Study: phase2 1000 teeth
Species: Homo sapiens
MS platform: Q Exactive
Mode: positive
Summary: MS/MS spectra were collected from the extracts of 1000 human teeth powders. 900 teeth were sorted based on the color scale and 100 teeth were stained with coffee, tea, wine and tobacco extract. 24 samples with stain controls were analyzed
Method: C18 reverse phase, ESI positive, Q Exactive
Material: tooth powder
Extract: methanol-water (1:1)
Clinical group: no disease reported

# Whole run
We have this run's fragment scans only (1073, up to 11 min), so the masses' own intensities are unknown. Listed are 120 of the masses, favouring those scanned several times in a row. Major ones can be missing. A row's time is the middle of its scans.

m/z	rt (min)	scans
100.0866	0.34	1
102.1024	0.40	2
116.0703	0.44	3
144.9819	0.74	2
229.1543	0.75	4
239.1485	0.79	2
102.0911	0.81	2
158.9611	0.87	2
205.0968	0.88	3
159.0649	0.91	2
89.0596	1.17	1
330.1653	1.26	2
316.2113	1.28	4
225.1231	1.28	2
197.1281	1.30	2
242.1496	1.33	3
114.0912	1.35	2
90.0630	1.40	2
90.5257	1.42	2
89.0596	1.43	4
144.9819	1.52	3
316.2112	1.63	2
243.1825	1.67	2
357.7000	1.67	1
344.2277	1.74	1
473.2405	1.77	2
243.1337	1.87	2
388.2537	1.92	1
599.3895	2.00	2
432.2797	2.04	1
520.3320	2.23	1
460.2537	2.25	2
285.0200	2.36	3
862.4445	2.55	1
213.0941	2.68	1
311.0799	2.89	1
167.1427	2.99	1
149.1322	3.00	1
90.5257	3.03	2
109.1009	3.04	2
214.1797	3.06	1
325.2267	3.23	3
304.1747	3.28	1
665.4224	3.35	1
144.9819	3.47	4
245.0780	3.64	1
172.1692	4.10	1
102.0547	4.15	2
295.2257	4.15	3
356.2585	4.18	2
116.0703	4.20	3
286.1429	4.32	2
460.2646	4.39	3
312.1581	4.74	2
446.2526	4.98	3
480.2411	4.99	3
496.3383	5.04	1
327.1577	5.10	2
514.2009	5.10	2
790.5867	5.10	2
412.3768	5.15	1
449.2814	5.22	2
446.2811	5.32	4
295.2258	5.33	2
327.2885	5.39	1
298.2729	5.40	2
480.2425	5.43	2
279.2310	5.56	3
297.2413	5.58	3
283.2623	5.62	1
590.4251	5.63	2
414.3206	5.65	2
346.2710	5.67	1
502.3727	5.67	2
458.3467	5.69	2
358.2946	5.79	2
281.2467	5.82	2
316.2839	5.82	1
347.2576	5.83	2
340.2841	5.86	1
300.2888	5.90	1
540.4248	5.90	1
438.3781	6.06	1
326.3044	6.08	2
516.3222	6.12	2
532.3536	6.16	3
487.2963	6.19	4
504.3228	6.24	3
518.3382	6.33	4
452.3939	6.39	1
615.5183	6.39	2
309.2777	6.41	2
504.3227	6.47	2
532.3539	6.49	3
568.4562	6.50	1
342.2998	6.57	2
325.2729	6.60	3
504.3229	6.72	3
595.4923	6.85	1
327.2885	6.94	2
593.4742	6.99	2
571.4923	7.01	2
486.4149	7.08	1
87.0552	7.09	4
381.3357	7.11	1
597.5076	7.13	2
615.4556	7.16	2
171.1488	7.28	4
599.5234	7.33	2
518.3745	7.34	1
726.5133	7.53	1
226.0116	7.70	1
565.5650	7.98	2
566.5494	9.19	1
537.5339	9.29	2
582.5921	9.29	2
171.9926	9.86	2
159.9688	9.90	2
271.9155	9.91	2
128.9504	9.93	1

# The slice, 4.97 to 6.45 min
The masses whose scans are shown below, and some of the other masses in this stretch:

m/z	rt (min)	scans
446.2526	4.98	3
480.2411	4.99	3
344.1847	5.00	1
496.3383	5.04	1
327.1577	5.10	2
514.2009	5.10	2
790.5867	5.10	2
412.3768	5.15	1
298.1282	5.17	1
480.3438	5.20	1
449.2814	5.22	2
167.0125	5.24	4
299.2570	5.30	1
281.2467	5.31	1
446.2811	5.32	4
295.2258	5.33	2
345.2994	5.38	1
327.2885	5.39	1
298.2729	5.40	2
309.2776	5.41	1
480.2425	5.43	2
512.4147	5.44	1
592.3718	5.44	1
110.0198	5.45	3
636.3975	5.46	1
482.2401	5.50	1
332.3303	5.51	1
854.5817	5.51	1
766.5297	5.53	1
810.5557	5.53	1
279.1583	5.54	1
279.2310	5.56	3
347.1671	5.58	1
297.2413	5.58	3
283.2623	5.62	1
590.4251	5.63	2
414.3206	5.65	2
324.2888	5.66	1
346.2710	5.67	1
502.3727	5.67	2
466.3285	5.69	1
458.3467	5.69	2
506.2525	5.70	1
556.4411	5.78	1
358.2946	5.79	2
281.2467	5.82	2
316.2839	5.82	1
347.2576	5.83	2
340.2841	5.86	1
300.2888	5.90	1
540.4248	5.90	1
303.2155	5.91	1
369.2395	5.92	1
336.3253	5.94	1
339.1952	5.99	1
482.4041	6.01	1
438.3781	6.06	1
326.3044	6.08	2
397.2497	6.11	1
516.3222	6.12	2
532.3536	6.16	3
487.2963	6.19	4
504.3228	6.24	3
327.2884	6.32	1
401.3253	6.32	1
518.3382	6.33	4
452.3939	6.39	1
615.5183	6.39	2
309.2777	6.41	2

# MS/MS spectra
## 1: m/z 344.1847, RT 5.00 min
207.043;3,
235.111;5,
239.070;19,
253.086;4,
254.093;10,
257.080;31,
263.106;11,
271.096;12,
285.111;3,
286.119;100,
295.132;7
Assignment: The ion is C20H26NO4+.
Annotated peaks:
- 295.132 C19H19O3+
- 286.119 C17H18O4+•
- 271.096 C16H15O4+ (C4H11N lost)
- 263.106 C18H15O2+
- 257.080 C15H13O4+ (C5H13N lost)
- 235.111 C17H15O+

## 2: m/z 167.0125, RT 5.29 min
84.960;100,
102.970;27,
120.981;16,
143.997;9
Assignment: Reads as inorganic or metal-containing ion.

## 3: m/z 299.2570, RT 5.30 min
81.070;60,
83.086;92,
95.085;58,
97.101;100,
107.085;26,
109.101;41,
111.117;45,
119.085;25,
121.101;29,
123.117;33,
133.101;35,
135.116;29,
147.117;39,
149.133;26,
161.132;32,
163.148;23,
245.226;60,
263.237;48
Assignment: Likely formula C18H34O3 ([M+H]+, ion C18H35O3+).
Annotated peaks:
- 263.237 C18H31O+ (2 H2O lost)
- 245.226 C18H29+ (3 H2O lost)
- 163.148 C12H19+
- 161.132 C12H17+
- 149.133 C11H17+
- 147.117 C11H15+
- 135.116 C10H15+
- 133.101 C10H13+
- 123.117 C9H15+
- 121.101 C9H13+
- 119.085 C9H11+
- 111.117 C8H15+
- 109.101 C8H13+
- 107.085 C8H11+
- 97.101 C7H13+
- 95.085 C7H11+
- 83.086 C6H11+
- 81.070 C6H9+
Ranked candidates for C18H34O3 [M+H]+:
- FA 18:1+1O, CCCCCCCCC1OC1CCCCCCCC(=O)O 0.31
- 10-Oxooctadecanoic acid, CCCCCCCCC(=O)CCCCCCCCC(=O)O 0.05
- 12-Oxooctadecanoic acid, CCCCCCC(=O)CCCCCCCCCCC(=O)O 0.04
- none of these 0.60

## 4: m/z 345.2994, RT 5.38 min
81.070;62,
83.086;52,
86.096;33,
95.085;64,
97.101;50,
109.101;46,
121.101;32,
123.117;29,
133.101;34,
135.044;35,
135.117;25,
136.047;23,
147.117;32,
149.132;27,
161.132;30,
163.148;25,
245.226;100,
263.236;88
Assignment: Fragments with one fitting formula: 135.117 C10H15+, 133.101 C10H13+, 123.117 C9H15+, 121.101 C9H13+, 109.101 C8H13+, 97.101 C7H13+, 95.085 C7H11+, 86.096 C5H12N+, 83.086 C6H11+, 81.070 C6H9+. No confident formula. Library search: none.

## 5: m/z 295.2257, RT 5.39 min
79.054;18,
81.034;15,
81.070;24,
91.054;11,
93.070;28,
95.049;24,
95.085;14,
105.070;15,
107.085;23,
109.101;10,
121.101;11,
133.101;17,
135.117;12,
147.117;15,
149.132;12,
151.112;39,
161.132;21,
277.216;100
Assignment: A weak lead: FA 18:3;O, C18H30O3, [M+H]+.
Annotated peaks:
- 277.216 C18H29O2+ (H2O lost)
- 161.132 C12H17+
- 151.112 C10H15O+
- 149.132 C11H17+
- 147.117 C11H15+
- 135.117 C10H15+
- 133.101 C10H13+
- 121.101 C9H13+
- 109.101 C8H13+
- 107.085 C8H11+
- 105.070 C8H9+
- 95.085 C7H11+
- 95.049 C6H7O+
- 93.070 C7H9+
- 91.054 C7H7+
- 81.070 C6H9+
- 81.034 C5H5O+
- 79.054 C6H7+

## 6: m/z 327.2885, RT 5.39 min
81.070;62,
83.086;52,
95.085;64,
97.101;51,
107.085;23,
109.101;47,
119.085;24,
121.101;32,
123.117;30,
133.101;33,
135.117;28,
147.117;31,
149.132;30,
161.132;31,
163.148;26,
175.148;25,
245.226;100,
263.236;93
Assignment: The ion is C20H39O3+. Class: Fatty Acyls.
Annotated peaks:
- 263.236 C18H31O+
- 245.226 C18H29+
- 175.148 C13H19+
- 163.148 C12H19+
- 161.132 C12H17+
- 149.132 C11H17+
- 147.117 C11H15+
- 135.117 C10H15+
- 133.101 C10H13+
- 123.117 C9H15+
- 121.101 C9H13+
- 119.085 C9H11+
- 109.101 C8H13+
- 107.085 C8H11+
- 97.101 C7H13+
- 95.085 C7H11+
- 83.086 C6H11+
- 81.070 C6H9+

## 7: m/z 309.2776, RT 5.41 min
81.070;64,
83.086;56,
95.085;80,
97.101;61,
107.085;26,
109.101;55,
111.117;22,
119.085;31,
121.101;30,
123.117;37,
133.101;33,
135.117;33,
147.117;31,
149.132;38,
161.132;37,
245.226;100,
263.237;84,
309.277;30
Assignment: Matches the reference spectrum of FA 18:2 ethyl ester: C20H36O2, ion [M+H]+. Class: fatty acid ester.
Annotated peaks:
- 309.277 precursor
- 263.237 C18H31O+ (C2H6O lost)
- 245.226 C18H29+
- 161.132 C12H17+
- 149.132 C11H17+
- 147.117 C11H15+
- 135.117 C10H15+
- 133.101 C10H13+
- 123.117 C9H15+
- 121.101 C9H13+
- 119.085 C9H11+
- 111.117 C8H15+
- 109.101 C8H13+
- 107.085 C8H11+
- 97.101 C7H13+
- 95.085 C7H11+
- 83.086 C6H11+
- 81.070 C6H9+

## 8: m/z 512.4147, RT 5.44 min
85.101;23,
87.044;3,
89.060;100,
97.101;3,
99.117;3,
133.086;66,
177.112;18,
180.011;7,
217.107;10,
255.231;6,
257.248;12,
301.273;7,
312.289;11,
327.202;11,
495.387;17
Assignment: Tentatively Dodecylheptaglycol, CCCCCCCCCCCCOCCOCCOCCOCCOCCOCCOCCO or a related isomer (C26H54O8, [M+NH4]+). Class: Organooxygen compounds.
Annotated peaks:
- 495.387 C26H55O8+ (NH3 lost)
- 327.202 C14H31O8+
- 257.248 C16H33O2+
- 255.231 C16H31O2+
- 217.107 C10H17O5+
- 177.112 C8H17O4+
- 133.086 C6H13O3+
- 89.060 C4H9O2+
- 85.101 C6H13+

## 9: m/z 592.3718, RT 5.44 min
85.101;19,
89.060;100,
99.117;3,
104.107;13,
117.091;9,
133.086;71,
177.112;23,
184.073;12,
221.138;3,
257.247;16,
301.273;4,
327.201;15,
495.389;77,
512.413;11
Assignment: Tentatively CCCCCCCCCCCCOCCOCCOCCOCCOCCOCCOCCOS(=O)(=O)O or a related isomer (C26H54O11S, [M+NH4]+). Class: Organic sulfuric acids and derivatives.
Annotated peaks:
- 495.389 C26H55O8+ (H3NO3S lost)
- 327.201 C14H31O8+
- 301.273 C18H37O3+
- 257.247 C16H33O2+
- 177.112 C8H17O4+
- 133.086 C6H13O3+
- 117.091 C6H13O2+
- 89.060 C4H9O2+
- 85.101 C6H13+

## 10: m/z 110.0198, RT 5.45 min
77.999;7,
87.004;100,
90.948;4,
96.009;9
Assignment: Reads as inorganic or metal-containing ion.

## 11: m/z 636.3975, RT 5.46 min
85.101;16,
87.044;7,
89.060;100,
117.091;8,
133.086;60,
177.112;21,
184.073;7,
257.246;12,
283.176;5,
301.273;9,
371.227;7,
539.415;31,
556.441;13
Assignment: [M+NH4]+ of C28H58O12S; probably CCCCCCCCCCCCOCCOCCOCCOCCOCCOCCOCCOCCOS(=O)(=O)O or a near isomer. Class: Organic sulfuric acids and derivatives.
Annotated peaks:
- 539.415 C28H59O9+ (H3NO3S lost)
- 371.227 C16H35O9+
- 301.273 C18H37O3+
- 283.176 C12H27O7+
- 257.246 C16H33O2+
- 177.112 C8H17O4+
- 133.086 C6H13O3+
- 117.091 C6H13O2+
- 89.060 C4H9O2+
- 87.044 C4H7O2+
- 85.101 C6H13+

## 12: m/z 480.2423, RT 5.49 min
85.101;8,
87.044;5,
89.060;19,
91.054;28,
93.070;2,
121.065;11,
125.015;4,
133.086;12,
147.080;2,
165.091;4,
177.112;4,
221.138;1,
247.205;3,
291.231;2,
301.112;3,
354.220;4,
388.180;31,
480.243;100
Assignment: Ranked ion formulas (unconfirmed): C21H38NO11+, score 0.85. If C21H38NO11+: assigned product ions: 388.180 C14H30NO11+, 301.112 C10H21O10+, 291.231 C19H31O2+, 247.205 C17H27O+, 221.138 C10H21O5+, 177.112 C8H17O4+, 165.091 C10H13O2+, 147.080 C10H11O+, 133.086 C6H13O3+, 121.065 C8H9O+, 93.070 C7H9+, 91.054 C7H7+, 89.060 C4H9O2+, 87.044 C4H7O2+, 85.101 C6H13+. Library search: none.

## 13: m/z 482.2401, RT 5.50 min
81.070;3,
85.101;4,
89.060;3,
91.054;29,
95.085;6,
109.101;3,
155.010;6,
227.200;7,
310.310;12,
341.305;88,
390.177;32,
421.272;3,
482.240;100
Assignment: Fragments with one fitting formula: 95.085 C7H11+, 91.054 C7H7+. No confident formula. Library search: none.

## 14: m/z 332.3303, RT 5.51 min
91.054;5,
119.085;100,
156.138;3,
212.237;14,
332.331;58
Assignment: [M]+ of C23H42N; probably dodecyl-[(4-ethylphenyl)methyl]-dimethylazanium, CCCCCCCCCCCC[N+](C)(C)Cc1ccc(CC)cc1 or a near isomer. Class: Benzene and substituted derivatives.
Annotated peaks:
- 332.331 precursor
- 212.237 C14H30N+
- 119.085 C9H11+
- 91.054 C7H7+

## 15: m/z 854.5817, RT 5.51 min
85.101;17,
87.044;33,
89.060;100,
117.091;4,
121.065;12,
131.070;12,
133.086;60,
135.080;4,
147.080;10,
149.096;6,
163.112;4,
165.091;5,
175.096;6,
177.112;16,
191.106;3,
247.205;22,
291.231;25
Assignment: Tentatively CCCCCCCCCc1ccc(OCCOCCOCCOCCOCCOCCOCCOCCOCCOCCOCCOCCOCCOCCO)cc1 or a related isomer (C43H80O15, [M+NH4]+). Class: Phenol ethers.
Annotated peaks:
- 291.231 C19H31O2+
- 247.205 C17H27O+
- 177.112 C8H17O4+
- 175.096 C8H15O4+
- 165.091 C10H13O2+
- 163.112 C11H15O+
- 149.096 C10H13O+
- 147.080 C10H11O+
- 133.086 C6H13O3+
- 131.070 C6H11O3+
- 121.065 C8H9O+
- 89.060 C4H9O2+
- 87.044 C4H7O2+
- 85.101 C6H13+
Ranked candidates for C43H80O15 [M+NH4]+:
- CCCCCCCCCc1ccc(OCCOCCOCCOCCOCCOCCOCCOCCOCCOCCOCCOCCOCCOCCO)cc1 0.33
- CCC(C)CCC(CC)c1ccc(OCCOCCOCCOCCOCCOCCOCCOCCOCCOCCOCCOCCOCCOCCO)cc1 0.06
- CCCCCCC(C)(C)c1ccc(OCCOCCOCCOCCOCCOCCOCCOCCOCCOCCOCCOCCOCCOCCO)cc1 0.04
- none of these 0.57

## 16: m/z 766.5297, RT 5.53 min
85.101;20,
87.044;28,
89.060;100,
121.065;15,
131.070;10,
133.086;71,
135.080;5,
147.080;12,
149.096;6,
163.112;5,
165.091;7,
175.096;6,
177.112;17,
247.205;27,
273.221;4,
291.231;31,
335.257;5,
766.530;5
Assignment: Tentatively CCCCCCCCCc1ccc(OCCOCCOCCOCCOCCOCCOCCOCCOCCOCCOCCOCCO)cc1 or a related isomer (C39H72O13, [M+NH4]+).
Annotated peaks:
- 766.530 precursor
- 335.257 C21H35O3+
- 291.231 C19H31O2+
- 273.221 C19H29O+
- 247.205 C17H27O+
- 177.112 C8H17O4+
- 175.096 C8H15O4+
- 165.091 C10H13O2+
- 163.112 C11H15O+
- 149.096 C10H13O+
- 147.080 C10H11O+
- 135.080 C9H11O+
- 133.086 C6H13O3+
- 131.070 C6H11O3+
- 121.065 C8H9O+
- 89.060 C4H9O2+
- 87.044 C4H7O2+
- 85.101 C6H13+
Ranked candidates for C39H72O13 [M+NH4]+:
- CCCCCCCCCc1ccc(OCCOCCOCCOCCOCCOCCOCCOCCOCCOCCOCCOCCO)cc1 0.33
- CCCCCCC(C)(C)c1ccc(OCCOCCOCCOCCOCCOCCOCCOCCOCCOCCOCCOCCO)cc1 0.04
- none of these 0.63

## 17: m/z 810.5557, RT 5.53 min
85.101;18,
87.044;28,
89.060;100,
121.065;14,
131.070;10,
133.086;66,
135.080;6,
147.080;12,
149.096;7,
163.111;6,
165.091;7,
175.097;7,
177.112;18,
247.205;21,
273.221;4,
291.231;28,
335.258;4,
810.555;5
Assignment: Tentatively CCCCCCCCCc1ccc(OCCOCCOCCOCCOCCOCCOCCOCCOCCOCCOCCOCCOCCO)cc1 or a related isomer (C41H76O14, [M+NH4]+). Class: Phenol ethers.
Annotated peaks:
- 810.555 precursor
- 291.231 C19H31O2+
- 273.221 C19H29O+
- 247.205 C17H27O+
- 177.112 C8H17O4+
- 175.097 C8H15O4+
- 165.091 C10H13O2+
- 163.111 C11H15O+
- 149.096 C10H13O+
- 147.080 C10H11O+
- 135.080 C9H11O+
- 133.086 C6H13O3+
- 131.070 C6H11O3+
- 121.065 C8H9O+
- 89.060 C4H9O2+
- 87.044 C4H7O2+
- 85.101 C6H13+
Ranked candidates for C41H76O14 [M+NH4]+:
- CCCCCCCCCc1ccc(OCCOCCOCCOCCOCCOCCOCCOCCOCCOCCOCCOCCOCCO)cc1 0.23
- CCCCCCC(C)(C)c1ccc(OCCOCCOCCOCCOCCOCCOCCOCCOCCOCCOCCOCCOCCO)cc1 0.05
- CCC(C)CCC(CC)c1ccc(OCCOCCOCCOCCOCCOCCOCCOCCOCCOCCOCCOCCOCCO)cc1 0.05
- CCCCCC(C)(CC)c1ccc(OCCOCCOCCOCCOCCOCCOCCOCCOCCOCCOCCOCCOCCO)cc1 0.03
- none of these 0.64

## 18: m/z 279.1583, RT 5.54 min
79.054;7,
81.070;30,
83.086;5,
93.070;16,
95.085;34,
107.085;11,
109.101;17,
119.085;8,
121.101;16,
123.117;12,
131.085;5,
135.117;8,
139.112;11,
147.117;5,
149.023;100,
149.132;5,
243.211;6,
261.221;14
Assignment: Tentatively Dibutyl phthalate, CCCCOC(=O)c1ccccc1C(=O)OCCCC or a related isomer (C16H22O4, [M+H]+). Class: Benzene and substituted derivatives.
Annotated peaks:
- 149.132 C11H17+
- 149.023 C8H5O3+
- 147.117 C11H15+
- 139.112 C9H15O+
- 135.117 C10H15+
- 131.085 C10H11+
- 123.117 C9H15+
- 121.101 C9H13+
- 119.085 C9H11+
- 109.101 C8H13+
- 107.085 C8H11+
- 95.085 C7H11+
- 93.070 C7H9+
- 83.086 C6H11+
- 81.070 C6H9+
- 79.054 C6H7+

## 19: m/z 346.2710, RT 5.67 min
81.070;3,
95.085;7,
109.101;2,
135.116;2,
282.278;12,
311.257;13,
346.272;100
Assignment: The ion is C20H37NNaO2+. Another ion of the same compound would help confirm this.
Annotated peaks:
- 346.272 precursor
- 282.278 C18H36NO+ (C2HNaO lost)
- 135.116 C10H15+
- 109.101 C8H13+
- 95.085 C7H11+
- 81.070 C6H9+

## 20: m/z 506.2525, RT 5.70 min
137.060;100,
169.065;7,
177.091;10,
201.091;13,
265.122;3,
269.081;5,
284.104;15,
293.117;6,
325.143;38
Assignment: Likely formula C30H32O6 ([M+NH4]+, ion C30H36NO6+).
Annotated peaks:
- 325.143 C20H21O4+
- 293.117 C19H17O3+
- 284.104 C17H16O4+•
- 269.081 C16H13O4+
- 201.091 C13H13O2+
- 177.091 C11H13O2+
- 169.065 C12H9O+
- 137.060 C8H9O2+
Ranked candidates for C30H32O6 [M+NH4]+:
- C=CCc1ccc(OCC2c3cc(CC=C)cc(OC)c3OC2c2ccc(O)c(OC)c2)c(OC)c1 0.15
- none of these 0.85

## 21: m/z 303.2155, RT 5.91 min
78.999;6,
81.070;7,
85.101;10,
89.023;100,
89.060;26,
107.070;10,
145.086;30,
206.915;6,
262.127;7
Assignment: Likely formula C16H30O5 ([M+H]+, ion C16H31O5+).
Annotated peaks:
- 145.086 C7H13O3+
- 107.070 C4H11O3+
- 89.060 C4H9O2+
- 89.023 C3H5O3+
- 85.101 C6H13+
- 81.070 C6H9+

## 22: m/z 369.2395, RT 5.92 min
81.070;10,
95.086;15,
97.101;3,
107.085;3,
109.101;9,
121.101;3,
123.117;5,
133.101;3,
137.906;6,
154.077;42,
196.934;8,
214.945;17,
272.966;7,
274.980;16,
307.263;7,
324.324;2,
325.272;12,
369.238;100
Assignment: The ion is C22H34NaO3+. Another ion of the same compound would help confirm this.
Annotated peaks:
- 369.238 precursor
- 154.077 C12H10+•
- 133.101 C10H13+
- 123.117 C9H15+
- 121.101 C9H13+
- 109.101 C8H13+
- 107.085 C8H11+
- 97.101 C7H13+
- 95.086 C7H11+
- 81.070 C6H9+

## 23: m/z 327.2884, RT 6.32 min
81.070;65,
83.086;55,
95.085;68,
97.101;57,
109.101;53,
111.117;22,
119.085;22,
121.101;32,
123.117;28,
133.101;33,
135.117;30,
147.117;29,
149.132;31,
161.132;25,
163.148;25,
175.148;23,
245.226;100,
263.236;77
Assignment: The ion is C20H39O3+. Class: Fatty Acyls.
Annotated peaks:
- 263.236 C18H31O+
- 245.226 C18H29+
- 175.148 C13H19+
- 163.148 C12H19+
- 161.132 C12H17+
- 149.132 C11H17+
- 147.117 C11H15+
- 135.117 C10H15+
- 133.101 C10H13+
- 123.117 C9H15+
- 121.101 C9H13+
- 119.085 C9H11+
- 111.117 C8H15+
- 109.101 C8H13+
- 97.101 C7H13+
- 95.085 C7H11+
- 83.086 C6H11+
- 81.070 C6H9+

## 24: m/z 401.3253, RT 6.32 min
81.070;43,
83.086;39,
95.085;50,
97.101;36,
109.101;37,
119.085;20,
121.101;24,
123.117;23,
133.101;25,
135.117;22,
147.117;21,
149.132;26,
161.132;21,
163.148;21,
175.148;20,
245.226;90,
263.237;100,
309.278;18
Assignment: Best formula C22H40O4 as [M+CH3OH+H]+; not identified further.
Annotated peaks:
- 309.278 C20H37O2+ (C3H8O3 lost)
- 175.148 C13H19+
- 163.148 C12H19+
- 161.132 C12H17+
- 149.132 C11H17+
- 147.117 C11H15+
- 135.117 C10H15+
- 133.101 C10H13+
- 123.117 C9H15+
- 121.101 C9H13+
- 119.085 C9H11+
- 109.101 C8H13+
- 97.101 C7H13+
- 95.085 C7H11+
- 83.086 C6H11+
- 81.070 C6H9+

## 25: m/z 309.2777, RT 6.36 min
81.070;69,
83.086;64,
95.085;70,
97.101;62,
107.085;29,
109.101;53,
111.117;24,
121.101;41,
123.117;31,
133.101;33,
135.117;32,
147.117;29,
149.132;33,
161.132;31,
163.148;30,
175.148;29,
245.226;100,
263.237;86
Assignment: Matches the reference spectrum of FA 18:2 ethyl ester: C20H36O2, ion [M+H]+. Compound class: fatty acid ester.
Annotated peaks:
- 263.237 C18H31O+ (C2H6O lost)
- 245.226 C18H29+
- 163.148 C12H19+
- 161.132 C12H17+
- 149.132 C11H17+
- 147.117 C11H15+
- 135.117 C10H15+
- 133.101 C10H13+
- 123.117 C9H15+
- 121.101 C9H13+
- 111.117 C8H15+
- 109.101 C8H13+
- 107.085 C8H11+
- 97.101 C7H13+
- 95.085 C7H11+
- 83.086 C6H11+
- 81.070 C6H9+

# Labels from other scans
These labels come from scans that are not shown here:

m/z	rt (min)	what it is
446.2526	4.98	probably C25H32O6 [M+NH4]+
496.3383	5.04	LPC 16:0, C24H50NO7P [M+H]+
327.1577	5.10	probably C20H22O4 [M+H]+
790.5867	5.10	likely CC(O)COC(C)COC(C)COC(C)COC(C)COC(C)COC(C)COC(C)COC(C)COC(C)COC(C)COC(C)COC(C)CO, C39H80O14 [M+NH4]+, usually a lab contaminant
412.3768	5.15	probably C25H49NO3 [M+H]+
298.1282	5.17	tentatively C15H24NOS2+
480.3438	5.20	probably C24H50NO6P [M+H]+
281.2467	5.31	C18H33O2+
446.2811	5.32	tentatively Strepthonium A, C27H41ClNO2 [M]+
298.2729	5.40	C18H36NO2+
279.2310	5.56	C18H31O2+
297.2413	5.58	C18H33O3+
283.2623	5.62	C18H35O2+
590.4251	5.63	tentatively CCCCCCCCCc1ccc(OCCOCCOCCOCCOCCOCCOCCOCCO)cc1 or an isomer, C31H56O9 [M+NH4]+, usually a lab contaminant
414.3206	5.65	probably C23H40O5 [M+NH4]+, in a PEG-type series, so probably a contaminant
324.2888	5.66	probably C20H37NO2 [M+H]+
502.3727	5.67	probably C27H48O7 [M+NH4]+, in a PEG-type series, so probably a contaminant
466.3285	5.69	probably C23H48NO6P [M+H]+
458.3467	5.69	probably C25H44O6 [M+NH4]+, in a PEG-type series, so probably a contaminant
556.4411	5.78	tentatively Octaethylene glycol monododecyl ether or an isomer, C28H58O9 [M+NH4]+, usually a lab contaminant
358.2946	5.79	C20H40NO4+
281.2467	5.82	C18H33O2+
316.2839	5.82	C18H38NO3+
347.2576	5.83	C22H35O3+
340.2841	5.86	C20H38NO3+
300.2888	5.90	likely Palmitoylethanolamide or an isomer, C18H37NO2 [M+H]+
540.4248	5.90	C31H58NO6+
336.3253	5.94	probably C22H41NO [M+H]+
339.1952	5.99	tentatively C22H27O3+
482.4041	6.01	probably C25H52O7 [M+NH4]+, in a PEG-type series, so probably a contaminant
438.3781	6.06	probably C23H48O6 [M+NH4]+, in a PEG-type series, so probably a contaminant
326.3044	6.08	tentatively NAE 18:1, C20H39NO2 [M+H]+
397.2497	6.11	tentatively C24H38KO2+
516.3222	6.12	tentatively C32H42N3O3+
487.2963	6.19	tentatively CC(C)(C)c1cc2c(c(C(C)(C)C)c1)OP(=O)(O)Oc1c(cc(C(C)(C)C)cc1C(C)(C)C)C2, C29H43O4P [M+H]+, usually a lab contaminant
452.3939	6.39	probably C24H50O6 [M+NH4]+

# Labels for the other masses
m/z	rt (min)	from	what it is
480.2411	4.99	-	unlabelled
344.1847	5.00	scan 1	C20H26NO4+
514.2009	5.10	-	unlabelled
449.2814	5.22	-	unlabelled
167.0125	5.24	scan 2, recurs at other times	probably an inorganic or metal-containing ion (perhaps background, or a peak's tail)
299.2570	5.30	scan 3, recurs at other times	probably C18H34O3 [M+H]+ (perhaps background, or a peak's tail)
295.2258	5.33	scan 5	tentatively FA 18:3;O, C18H30O3 [M+H]+
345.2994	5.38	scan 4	unlabelled
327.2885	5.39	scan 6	C20H39O3+
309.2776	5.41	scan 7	putatively FA 18:2 ethyl ester, C20H36O2 [M+H]+
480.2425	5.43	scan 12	unlabelled
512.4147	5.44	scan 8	tentatively Dodecylheptaglycol or an isomer, C26H54O8 [M+NH4]+, usually a lab contaminant
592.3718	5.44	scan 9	tentatively CCCCCCCCCCCCOCCOCCOCCOCCOCCOCCOCCOS(=O)(=O)O or an isomer, C26H54O11S [M+NH4]+, usually a lab contaminant
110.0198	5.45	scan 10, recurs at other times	probably an inorganic or metal-containing ion (perhaps background, or a peak's tail)
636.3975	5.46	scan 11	likely CCCCCCCCCCCCOCCOCCOCCOCCOCCOCCOCCOCCOS(=O)(=O)O or an isomer, C28H58O12S [M+NH4]+, usually a lab contaminant
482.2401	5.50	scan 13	unlabelled
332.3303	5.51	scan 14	likely dodecyl-[(4-ethylphenyl)methyl]-dimethylazanium or an isomer, C23H42N [M]+, usually a lab contaminant
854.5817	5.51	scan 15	tentatively CCCCCCCCCc1ccc(OCCOCCOCCOCCOCCOCCOCCOCCOCCOCCOCCOCCOCCOCCO)cc1 or an isomer, C43H80O15 [M+NH4]+, usually a lab contaminant
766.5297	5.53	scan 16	tentatively CCCCCCCCCc1ccc(OCCOCCOCCOCCOCCOCCOCCOCCOCCOCCOCCOCCO)cc1 or an isomer, C39H72O13 [M+NH4]+, usually a lab contaminant
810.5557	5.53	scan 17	tentatively CCCCCCCCCc1ccc(OCCOCCOCCOCCOCCOCCOCCOCCOCCOCCOCCOCCOCCO)cc1 or an isomer, C41H76O14 [M+NH4]+, usually a lab contaminant
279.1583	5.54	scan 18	tentatively Dibutyl phthalate or an isomer, C16H22O4 [M+H]+, usually a lab contaminant
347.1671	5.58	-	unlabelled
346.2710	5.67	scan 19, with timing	probably [M+Na]+ of the molecule that gives 324.2888 (C20H37NO2)
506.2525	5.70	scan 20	probably C30H32O6 [M+NH4]+
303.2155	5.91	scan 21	probably C16H30O5 [M+H]+
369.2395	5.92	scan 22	probably C22H34NaO3+
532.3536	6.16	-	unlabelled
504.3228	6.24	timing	probably [M+NH4]+ of the molecule that gives 487.2963 (C29H43O4P), usually a lab contaminant
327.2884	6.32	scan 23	C20H39O3+
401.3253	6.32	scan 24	probably C22H40O4 [M+CH3OH+H]+
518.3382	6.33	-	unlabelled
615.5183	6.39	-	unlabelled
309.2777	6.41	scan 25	putatively FA 18:2 ethyl ester, C20H36O2 [M+H]+

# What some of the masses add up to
- At 5.66 min, 2 masses probably come from one molecule, C20H37NO2: 324.2888 [M+H]+ and 346.2710 [M+Na]+.
- At 6.19 min, 2 masses probably come from one molecule, tentatively CC(C)(C)c1cc2c(c(C(C)(C)C)c1)OP(=O)(O)Oc1c(cc(C(C)(C)C)cc1C(C)(C)C)C2 (C29H43O4P), usually a lab contaminant: 487.2963 [M+H]+ and 504.3228 [M+NH4]+.